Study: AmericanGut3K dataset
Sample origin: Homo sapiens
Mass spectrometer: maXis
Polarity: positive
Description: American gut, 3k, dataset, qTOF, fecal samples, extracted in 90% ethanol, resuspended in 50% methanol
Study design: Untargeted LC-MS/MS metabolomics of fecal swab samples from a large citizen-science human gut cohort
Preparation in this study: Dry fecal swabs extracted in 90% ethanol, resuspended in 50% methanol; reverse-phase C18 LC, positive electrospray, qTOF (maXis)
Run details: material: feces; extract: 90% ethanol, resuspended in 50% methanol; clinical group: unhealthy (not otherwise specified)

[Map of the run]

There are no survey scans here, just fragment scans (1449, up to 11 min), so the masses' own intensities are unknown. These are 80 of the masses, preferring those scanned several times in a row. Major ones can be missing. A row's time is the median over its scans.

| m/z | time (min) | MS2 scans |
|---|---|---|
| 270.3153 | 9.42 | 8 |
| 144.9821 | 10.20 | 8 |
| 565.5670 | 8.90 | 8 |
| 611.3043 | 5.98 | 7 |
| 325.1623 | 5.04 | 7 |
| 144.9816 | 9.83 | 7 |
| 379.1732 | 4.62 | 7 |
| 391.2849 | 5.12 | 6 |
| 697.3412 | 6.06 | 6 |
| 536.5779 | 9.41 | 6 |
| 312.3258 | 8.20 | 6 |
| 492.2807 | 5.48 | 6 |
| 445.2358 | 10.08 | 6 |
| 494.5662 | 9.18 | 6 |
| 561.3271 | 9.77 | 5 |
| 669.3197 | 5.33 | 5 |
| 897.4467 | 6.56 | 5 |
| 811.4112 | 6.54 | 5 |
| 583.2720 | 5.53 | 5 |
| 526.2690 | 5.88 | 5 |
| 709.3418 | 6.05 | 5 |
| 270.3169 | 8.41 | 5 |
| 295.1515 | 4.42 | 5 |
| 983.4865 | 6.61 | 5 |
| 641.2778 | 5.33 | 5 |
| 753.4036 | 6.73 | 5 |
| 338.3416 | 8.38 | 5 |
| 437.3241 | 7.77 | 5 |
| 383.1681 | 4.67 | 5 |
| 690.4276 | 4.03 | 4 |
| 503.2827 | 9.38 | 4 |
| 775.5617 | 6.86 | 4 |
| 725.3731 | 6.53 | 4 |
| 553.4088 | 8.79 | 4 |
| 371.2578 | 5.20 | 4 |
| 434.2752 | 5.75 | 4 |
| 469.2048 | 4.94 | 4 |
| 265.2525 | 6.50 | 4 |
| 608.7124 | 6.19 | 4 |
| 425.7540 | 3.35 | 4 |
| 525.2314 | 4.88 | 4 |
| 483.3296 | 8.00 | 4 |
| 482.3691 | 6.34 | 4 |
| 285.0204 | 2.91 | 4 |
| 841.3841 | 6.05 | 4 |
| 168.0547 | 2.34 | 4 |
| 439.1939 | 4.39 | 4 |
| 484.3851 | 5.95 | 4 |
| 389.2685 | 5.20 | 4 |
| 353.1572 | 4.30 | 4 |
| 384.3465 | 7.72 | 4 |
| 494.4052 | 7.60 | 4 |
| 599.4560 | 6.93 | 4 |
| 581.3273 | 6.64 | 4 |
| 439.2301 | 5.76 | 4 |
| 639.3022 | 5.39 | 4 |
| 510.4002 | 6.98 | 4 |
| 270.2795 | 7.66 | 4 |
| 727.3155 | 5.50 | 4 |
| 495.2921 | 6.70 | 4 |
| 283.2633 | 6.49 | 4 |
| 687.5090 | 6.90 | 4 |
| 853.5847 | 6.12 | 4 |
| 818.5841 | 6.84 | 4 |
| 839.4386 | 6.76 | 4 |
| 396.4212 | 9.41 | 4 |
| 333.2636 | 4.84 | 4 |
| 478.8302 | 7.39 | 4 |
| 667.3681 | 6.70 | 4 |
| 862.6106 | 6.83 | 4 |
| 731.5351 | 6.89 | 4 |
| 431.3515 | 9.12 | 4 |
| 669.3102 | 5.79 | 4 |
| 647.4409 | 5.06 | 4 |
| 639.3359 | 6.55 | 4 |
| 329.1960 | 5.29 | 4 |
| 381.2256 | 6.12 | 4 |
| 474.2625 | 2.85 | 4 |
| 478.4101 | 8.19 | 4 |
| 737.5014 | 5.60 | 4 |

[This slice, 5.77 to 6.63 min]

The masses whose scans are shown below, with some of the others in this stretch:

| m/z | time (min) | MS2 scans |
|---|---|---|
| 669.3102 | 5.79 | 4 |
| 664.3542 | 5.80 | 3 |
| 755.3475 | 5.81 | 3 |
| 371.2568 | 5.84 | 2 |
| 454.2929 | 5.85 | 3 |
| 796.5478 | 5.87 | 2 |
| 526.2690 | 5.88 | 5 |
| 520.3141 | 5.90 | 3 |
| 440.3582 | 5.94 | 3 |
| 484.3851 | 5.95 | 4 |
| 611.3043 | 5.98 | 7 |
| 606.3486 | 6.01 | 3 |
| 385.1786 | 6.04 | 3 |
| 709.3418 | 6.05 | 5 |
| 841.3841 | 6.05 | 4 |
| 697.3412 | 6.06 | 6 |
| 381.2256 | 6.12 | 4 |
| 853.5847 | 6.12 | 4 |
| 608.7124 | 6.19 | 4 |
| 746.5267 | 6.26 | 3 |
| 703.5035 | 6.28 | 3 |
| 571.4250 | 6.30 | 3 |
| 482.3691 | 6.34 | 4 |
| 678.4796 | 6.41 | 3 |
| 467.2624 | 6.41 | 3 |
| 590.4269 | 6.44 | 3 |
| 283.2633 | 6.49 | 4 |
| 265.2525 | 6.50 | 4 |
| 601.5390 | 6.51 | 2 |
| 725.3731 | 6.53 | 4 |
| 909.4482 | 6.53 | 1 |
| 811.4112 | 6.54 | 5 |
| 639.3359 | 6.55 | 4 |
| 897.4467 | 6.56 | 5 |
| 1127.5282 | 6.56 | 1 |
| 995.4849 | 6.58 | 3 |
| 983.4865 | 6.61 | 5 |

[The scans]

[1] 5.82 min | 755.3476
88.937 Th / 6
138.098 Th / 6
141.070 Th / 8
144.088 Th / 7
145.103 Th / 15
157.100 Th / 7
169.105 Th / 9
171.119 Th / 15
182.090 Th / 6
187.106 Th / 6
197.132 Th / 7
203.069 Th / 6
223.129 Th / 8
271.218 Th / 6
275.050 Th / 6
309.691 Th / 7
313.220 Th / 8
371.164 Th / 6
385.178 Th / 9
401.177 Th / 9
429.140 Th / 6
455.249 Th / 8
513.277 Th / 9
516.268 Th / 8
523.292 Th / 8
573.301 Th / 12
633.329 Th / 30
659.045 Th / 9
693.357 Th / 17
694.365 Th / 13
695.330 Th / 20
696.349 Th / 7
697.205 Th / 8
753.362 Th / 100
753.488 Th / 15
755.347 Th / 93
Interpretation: Ion formula probably C35H56NaO16+. This ion alone may not settle the call.

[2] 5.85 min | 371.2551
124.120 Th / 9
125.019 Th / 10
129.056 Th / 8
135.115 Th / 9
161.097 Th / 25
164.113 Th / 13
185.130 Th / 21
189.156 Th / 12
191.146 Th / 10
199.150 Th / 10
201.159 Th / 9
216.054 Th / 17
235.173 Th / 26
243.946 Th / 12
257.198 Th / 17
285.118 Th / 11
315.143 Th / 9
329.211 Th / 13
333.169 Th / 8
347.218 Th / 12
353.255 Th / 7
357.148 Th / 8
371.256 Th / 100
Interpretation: Ion formula probably C24H35O3+. This scan alone may not settle the call.

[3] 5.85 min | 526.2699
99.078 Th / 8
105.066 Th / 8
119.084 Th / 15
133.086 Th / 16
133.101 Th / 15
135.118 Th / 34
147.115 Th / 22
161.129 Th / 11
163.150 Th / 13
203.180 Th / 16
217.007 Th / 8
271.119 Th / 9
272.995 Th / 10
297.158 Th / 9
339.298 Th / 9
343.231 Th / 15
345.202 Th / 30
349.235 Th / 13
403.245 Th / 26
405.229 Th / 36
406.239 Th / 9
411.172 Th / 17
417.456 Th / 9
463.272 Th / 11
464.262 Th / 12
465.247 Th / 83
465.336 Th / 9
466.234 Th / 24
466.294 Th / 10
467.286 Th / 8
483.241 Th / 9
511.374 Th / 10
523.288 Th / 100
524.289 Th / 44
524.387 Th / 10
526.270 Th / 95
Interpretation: Low-mass fragments fit 133.101 C10H13+. No formula scored well. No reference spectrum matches.

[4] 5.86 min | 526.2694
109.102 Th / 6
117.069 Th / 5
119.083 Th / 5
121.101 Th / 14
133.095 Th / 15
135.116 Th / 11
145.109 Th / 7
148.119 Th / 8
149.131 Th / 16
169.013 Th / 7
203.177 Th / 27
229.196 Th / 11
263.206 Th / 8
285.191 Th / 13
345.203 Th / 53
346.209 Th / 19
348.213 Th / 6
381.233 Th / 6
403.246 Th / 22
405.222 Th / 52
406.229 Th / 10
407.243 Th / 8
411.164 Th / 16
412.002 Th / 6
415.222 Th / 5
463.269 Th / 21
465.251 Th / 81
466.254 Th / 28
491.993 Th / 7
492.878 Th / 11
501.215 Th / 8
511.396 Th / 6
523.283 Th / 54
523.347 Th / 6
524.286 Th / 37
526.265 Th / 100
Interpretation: Low-mass fragments fit 135.116 C10H15+, 121.101 C9H13+, 117.069 C9H9+. No formula scored well. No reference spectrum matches.

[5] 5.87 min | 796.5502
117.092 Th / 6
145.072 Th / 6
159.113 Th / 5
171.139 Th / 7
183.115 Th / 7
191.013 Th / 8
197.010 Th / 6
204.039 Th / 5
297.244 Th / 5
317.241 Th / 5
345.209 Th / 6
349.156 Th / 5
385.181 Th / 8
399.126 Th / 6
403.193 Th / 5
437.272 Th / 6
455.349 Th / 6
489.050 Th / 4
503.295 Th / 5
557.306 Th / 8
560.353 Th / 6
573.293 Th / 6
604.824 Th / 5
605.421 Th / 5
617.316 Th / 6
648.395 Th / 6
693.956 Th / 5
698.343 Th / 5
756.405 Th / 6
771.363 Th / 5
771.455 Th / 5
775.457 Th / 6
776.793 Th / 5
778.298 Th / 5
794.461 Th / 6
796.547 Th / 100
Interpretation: Ion formula probably C42H80NNaO9P+. This ion alone may not settle the call.

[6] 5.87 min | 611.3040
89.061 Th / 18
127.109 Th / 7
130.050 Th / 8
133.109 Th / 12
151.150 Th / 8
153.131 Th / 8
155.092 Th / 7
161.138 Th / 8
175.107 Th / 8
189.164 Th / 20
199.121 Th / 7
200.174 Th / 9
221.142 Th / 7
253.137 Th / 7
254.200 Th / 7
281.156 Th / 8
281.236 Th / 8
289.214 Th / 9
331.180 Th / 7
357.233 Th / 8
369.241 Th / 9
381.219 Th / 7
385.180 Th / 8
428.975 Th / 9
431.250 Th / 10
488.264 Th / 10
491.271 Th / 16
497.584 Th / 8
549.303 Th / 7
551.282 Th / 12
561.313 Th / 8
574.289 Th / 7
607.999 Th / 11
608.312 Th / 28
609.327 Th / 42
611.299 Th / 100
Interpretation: Losses from the precursor: C2H4O2 to 551.282. Ion formula probably C29H48NaO12+. This scan alone may not settle the call.

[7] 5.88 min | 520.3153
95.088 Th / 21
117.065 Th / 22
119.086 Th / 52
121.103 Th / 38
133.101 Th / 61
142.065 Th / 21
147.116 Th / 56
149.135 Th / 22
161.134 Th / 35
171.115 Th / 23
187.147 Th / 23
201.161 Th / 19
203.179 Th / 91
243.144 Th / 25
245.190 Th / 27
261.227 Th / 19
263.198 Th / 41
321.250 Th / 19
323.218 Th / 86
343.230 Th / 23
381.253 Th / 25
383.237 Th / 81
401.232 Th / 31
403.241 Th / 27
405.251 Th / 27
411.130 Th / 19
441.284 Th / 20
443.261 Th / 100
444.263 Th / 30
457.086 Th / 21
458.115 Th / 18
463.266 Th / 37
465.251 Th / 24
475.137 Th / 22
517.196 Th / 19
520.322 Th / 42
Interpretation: Ion formula probably C25H46NO10+. This scan alone may not settle the call.

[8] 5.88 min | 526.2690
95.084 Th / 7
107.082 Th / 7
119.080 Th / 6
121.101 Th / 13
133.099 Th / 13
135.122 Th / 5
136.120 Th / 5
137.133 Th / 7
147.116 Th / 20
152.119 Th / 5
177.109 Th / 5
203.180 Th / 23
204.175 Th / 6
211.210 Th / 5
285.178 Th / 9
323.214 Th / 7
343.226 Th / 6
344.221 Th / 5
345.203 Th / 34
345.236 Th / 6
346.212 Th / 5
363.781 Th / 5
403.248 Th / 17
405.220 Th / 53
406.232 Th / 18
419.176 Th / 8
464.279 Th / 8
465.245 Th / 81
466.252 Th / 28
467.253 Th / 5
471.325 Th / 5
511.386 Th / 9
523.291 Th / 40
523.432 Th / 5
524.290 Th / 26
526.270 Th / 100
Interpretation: Low-mass fragments fit 147.116 C11H15+, 137.133 C10H17+, 121.101 C9H13+. No formula scored well. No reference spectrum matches.

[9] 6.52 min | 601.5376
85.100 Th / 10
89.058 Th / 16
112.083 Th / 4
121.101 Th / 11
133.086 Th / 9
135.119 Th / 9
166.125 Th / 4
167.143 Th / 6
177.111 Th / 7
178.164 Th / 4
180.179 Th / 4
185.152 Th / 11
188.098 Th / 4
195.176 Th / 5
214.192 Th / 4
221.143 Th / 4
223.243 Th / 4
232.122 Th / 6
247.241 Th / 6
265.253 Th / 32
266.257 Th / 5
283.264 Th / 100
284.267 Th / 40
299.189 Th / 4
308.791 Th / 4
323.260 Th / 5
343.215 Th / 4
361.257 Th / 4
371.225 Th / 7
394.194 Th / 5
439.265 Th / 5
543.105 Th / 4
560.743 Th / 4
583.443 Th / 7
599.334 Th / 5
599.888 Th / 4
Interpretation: Composition C36H73O6+; not identified further. This scan alone may not settle the call.

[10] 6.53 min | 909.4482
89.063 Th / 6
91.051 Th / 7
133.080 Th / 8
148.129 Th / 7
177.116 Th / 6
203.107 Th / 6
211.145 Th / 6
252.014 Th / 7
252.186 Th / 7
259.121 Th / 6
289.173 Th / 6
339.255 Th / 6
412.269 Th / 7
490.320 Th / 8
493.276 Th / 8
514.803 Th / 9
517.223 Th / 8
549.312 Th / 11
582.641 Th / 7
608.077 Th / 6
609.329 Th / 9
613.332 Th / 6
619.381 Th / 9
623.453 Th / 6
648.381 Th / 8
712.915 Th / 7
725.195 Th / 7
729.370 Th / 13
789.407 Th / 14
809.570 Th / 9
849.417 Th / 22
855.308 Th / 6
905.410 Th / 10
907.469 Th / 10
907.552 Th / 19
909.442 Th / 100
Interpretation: Ion formula probably C44H70NaO18+. This scan alone may not settle the call.

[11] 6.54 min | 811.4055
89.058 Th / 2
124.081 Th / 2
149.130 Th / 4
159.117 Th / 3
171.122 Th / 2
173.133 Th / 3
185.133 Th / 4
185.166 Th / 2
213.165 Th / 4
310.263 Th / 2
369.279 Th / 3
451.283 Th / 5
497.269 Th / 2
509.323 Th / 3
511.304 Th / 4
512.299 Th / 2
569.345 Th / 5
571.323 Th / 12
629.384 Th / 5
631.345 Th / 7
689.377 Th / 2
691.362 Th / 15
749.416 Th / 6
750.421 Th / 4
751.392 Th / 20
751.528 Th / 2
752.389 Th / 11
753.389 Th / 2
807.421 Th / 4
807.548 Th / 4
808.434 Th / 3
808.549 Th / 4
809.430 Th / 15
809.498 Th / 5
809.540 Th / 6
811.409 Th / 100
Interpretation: Ion formula probably C39H64NaO16+. This scan alone may not settle the call.

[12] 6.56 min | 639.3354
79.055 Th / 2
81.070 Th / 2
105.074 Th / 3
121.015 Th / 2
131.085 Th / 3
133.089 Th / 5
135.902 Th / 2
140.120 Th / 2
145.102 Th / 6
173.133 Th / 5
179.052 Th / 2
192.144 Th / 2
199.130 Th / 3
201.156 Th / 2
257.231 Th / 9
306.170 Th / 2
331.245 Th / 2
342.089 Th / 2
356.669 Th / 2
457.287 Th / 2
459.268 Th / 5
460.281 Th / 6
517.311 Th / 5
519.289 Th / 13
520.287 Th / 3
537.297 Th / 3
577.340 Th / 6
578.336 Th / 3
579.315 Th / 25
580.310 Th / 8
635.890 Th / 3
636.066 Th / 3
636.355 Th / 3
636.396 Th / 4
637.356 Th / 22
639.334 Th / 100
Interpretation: Losses from the precursor: C2H4O2 to 579.315. Ion formula probably C31H52NaO12+.

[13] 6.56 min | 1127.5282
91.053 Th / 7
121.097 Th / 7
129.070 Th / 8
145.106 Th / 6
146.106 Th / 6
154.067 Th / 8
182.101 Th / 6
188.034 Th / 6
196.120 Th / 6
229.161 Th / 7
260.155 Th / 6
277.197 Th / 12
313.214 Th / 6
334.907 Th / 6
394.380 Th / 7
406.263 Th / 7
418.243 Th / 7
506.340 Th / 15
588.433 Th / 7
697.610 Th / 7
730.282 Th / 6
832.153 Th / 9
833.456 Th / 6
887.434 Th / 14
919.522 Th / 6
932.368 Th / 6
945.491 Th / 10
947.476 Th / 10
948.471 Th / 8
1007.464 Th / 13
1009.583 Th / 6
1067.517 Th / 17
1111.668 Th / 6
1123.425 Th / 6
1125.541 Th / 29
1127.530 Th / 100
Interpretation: Low-mass fragments fit 129.070 C10H9+, 121.097 C4H13N2O2+. No formula scored well. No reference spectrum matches.

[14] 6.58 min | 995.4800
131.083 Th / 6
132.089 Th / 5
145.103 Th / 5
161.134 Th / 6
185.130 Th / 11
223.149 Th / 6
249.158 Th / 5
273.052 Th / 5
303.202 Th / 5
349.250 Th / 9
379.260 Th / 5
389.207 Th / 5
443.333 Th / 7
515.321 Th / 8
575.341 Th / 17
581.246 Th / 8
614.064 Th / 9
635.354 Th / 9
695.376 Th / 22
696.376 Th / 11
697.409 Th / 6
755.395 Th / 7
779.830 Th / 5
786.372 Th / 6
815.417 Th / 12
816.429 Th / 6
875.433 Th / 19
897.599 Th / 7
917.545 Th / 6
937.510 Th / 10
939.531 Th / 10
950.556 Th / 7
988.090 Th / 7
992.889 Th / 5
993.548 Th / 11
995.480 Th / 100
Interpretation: Losses from the precursor: C6H12O6 to 815.417. Ion formula probably C48H76NaO20+.

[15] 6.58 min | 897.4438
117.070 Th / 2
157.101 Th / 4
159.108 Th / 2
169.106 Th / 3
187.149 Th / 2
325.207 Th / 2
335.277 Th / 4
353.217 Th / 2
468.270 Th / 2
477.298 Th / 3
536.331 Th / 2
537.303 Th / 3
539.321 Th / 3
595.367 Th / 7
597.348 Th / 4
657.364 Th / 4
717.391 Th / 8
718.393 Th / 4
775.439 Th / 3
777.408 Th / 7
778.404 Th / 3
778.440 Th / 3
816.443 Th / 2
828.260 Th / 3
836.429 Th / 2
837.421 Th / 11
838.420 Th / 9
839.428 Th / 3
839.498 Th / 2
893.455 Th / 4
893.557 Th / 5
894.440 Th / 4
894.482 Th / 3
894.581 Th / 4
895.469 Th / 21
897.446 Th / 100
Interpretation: Losses from the precursor: C2H4O2 to 837.421. Ion formula probably C43H70NaO18+. This scan alone may not settle the call.

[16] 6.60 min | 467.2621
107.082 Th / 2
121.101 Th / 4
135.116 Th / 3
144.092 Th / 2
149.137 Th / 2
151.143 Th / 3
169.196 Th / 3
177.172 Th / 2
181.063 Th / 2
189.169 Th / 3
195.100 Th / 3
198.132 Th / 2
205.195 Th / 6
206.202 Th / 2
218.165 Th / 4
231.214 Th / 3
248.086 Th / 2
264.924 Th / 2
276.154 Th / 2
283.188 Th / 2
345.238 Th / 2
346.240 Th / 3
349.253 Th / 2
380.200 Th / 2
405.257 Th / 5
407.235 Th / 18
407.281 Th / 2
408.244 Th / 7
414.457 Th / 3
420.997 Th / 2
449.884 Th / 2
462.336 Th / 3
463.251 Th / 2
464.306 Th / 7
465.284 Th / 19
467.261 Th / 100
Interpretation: Ion formula probably C23H40NaO8+.

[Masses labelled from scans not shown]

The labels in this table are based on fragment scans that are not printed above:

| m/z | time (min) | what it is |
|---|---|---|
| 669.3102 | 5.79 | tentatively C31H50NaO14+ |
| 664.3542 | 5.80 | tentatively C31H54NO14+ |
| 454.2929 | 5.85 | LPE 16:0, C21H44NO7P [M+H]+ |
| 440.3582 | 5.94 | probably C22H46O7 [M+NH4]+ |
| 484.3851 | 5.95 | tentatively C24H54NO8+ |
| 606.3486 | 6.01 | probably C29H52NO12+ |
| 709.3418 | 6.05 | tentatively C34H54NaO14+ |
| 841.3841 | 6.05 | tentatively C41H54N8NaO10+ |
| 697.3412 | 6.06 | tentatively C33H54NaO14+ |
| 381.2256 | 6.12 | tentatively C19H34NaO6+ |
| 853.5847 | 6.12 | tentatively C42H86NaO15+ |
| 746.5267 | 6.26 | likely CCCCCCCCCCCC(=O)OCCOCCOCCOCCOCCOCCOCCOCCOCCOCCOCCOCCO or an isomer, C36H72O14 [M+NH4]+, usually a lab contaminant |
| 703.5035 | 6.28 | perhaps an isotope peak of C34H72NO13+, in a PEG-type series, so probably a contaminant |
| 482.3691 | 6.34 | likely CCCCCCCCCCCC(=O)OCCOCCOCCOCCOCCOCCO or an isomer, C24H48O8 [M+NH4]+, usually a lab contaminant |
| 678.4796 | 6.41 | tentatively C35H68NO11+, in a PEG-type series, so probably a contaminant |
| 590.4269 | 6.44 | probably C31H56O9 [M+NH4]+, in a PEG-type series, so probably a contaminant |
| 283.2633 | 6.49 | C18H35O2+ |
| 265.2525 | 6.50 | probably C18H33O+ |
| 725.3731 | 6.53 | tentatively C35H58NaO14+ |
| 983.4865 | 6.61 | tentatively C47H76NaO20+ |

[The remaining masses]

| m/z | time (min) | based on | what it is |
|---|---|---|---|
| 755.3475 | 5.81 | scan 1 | tentatively C35H56NaO16+ |
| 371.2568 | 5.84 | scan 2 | tentatively C24H35O3+ |
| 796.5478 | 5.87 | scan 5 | tentatively C42H80NNaO9P+ |
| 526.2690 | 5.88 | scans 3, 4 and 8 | unknown |
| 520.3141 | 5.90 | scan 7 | tentatively C25H46NO10+ |
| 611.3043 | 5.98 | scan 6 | tentatively C29H48NaO12+ |
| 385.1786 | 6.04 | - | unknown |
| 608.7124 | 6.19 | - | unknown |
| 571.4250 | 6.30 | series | probably a PEG-type polymer or detergent, one of a series with steps of C2H4O |
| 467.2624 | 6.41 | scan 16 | tentatively C23H40NaO8+ |
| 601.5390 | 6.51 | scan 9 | probably C36H73O6+ |
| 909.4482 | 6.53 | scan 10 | tentatively C44H70NaO18+ |
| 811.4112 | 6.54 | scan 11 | tentatively C39H64NaO16+ |
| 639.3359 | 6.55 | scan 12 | tentatively C31H52NaO12+ |
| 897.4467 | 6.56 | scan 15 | tentatively C43H70NaO18+ |
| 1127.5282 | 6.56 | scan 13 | unknown |
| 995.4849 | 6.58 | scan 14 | tentatively C48H76NaO20+ |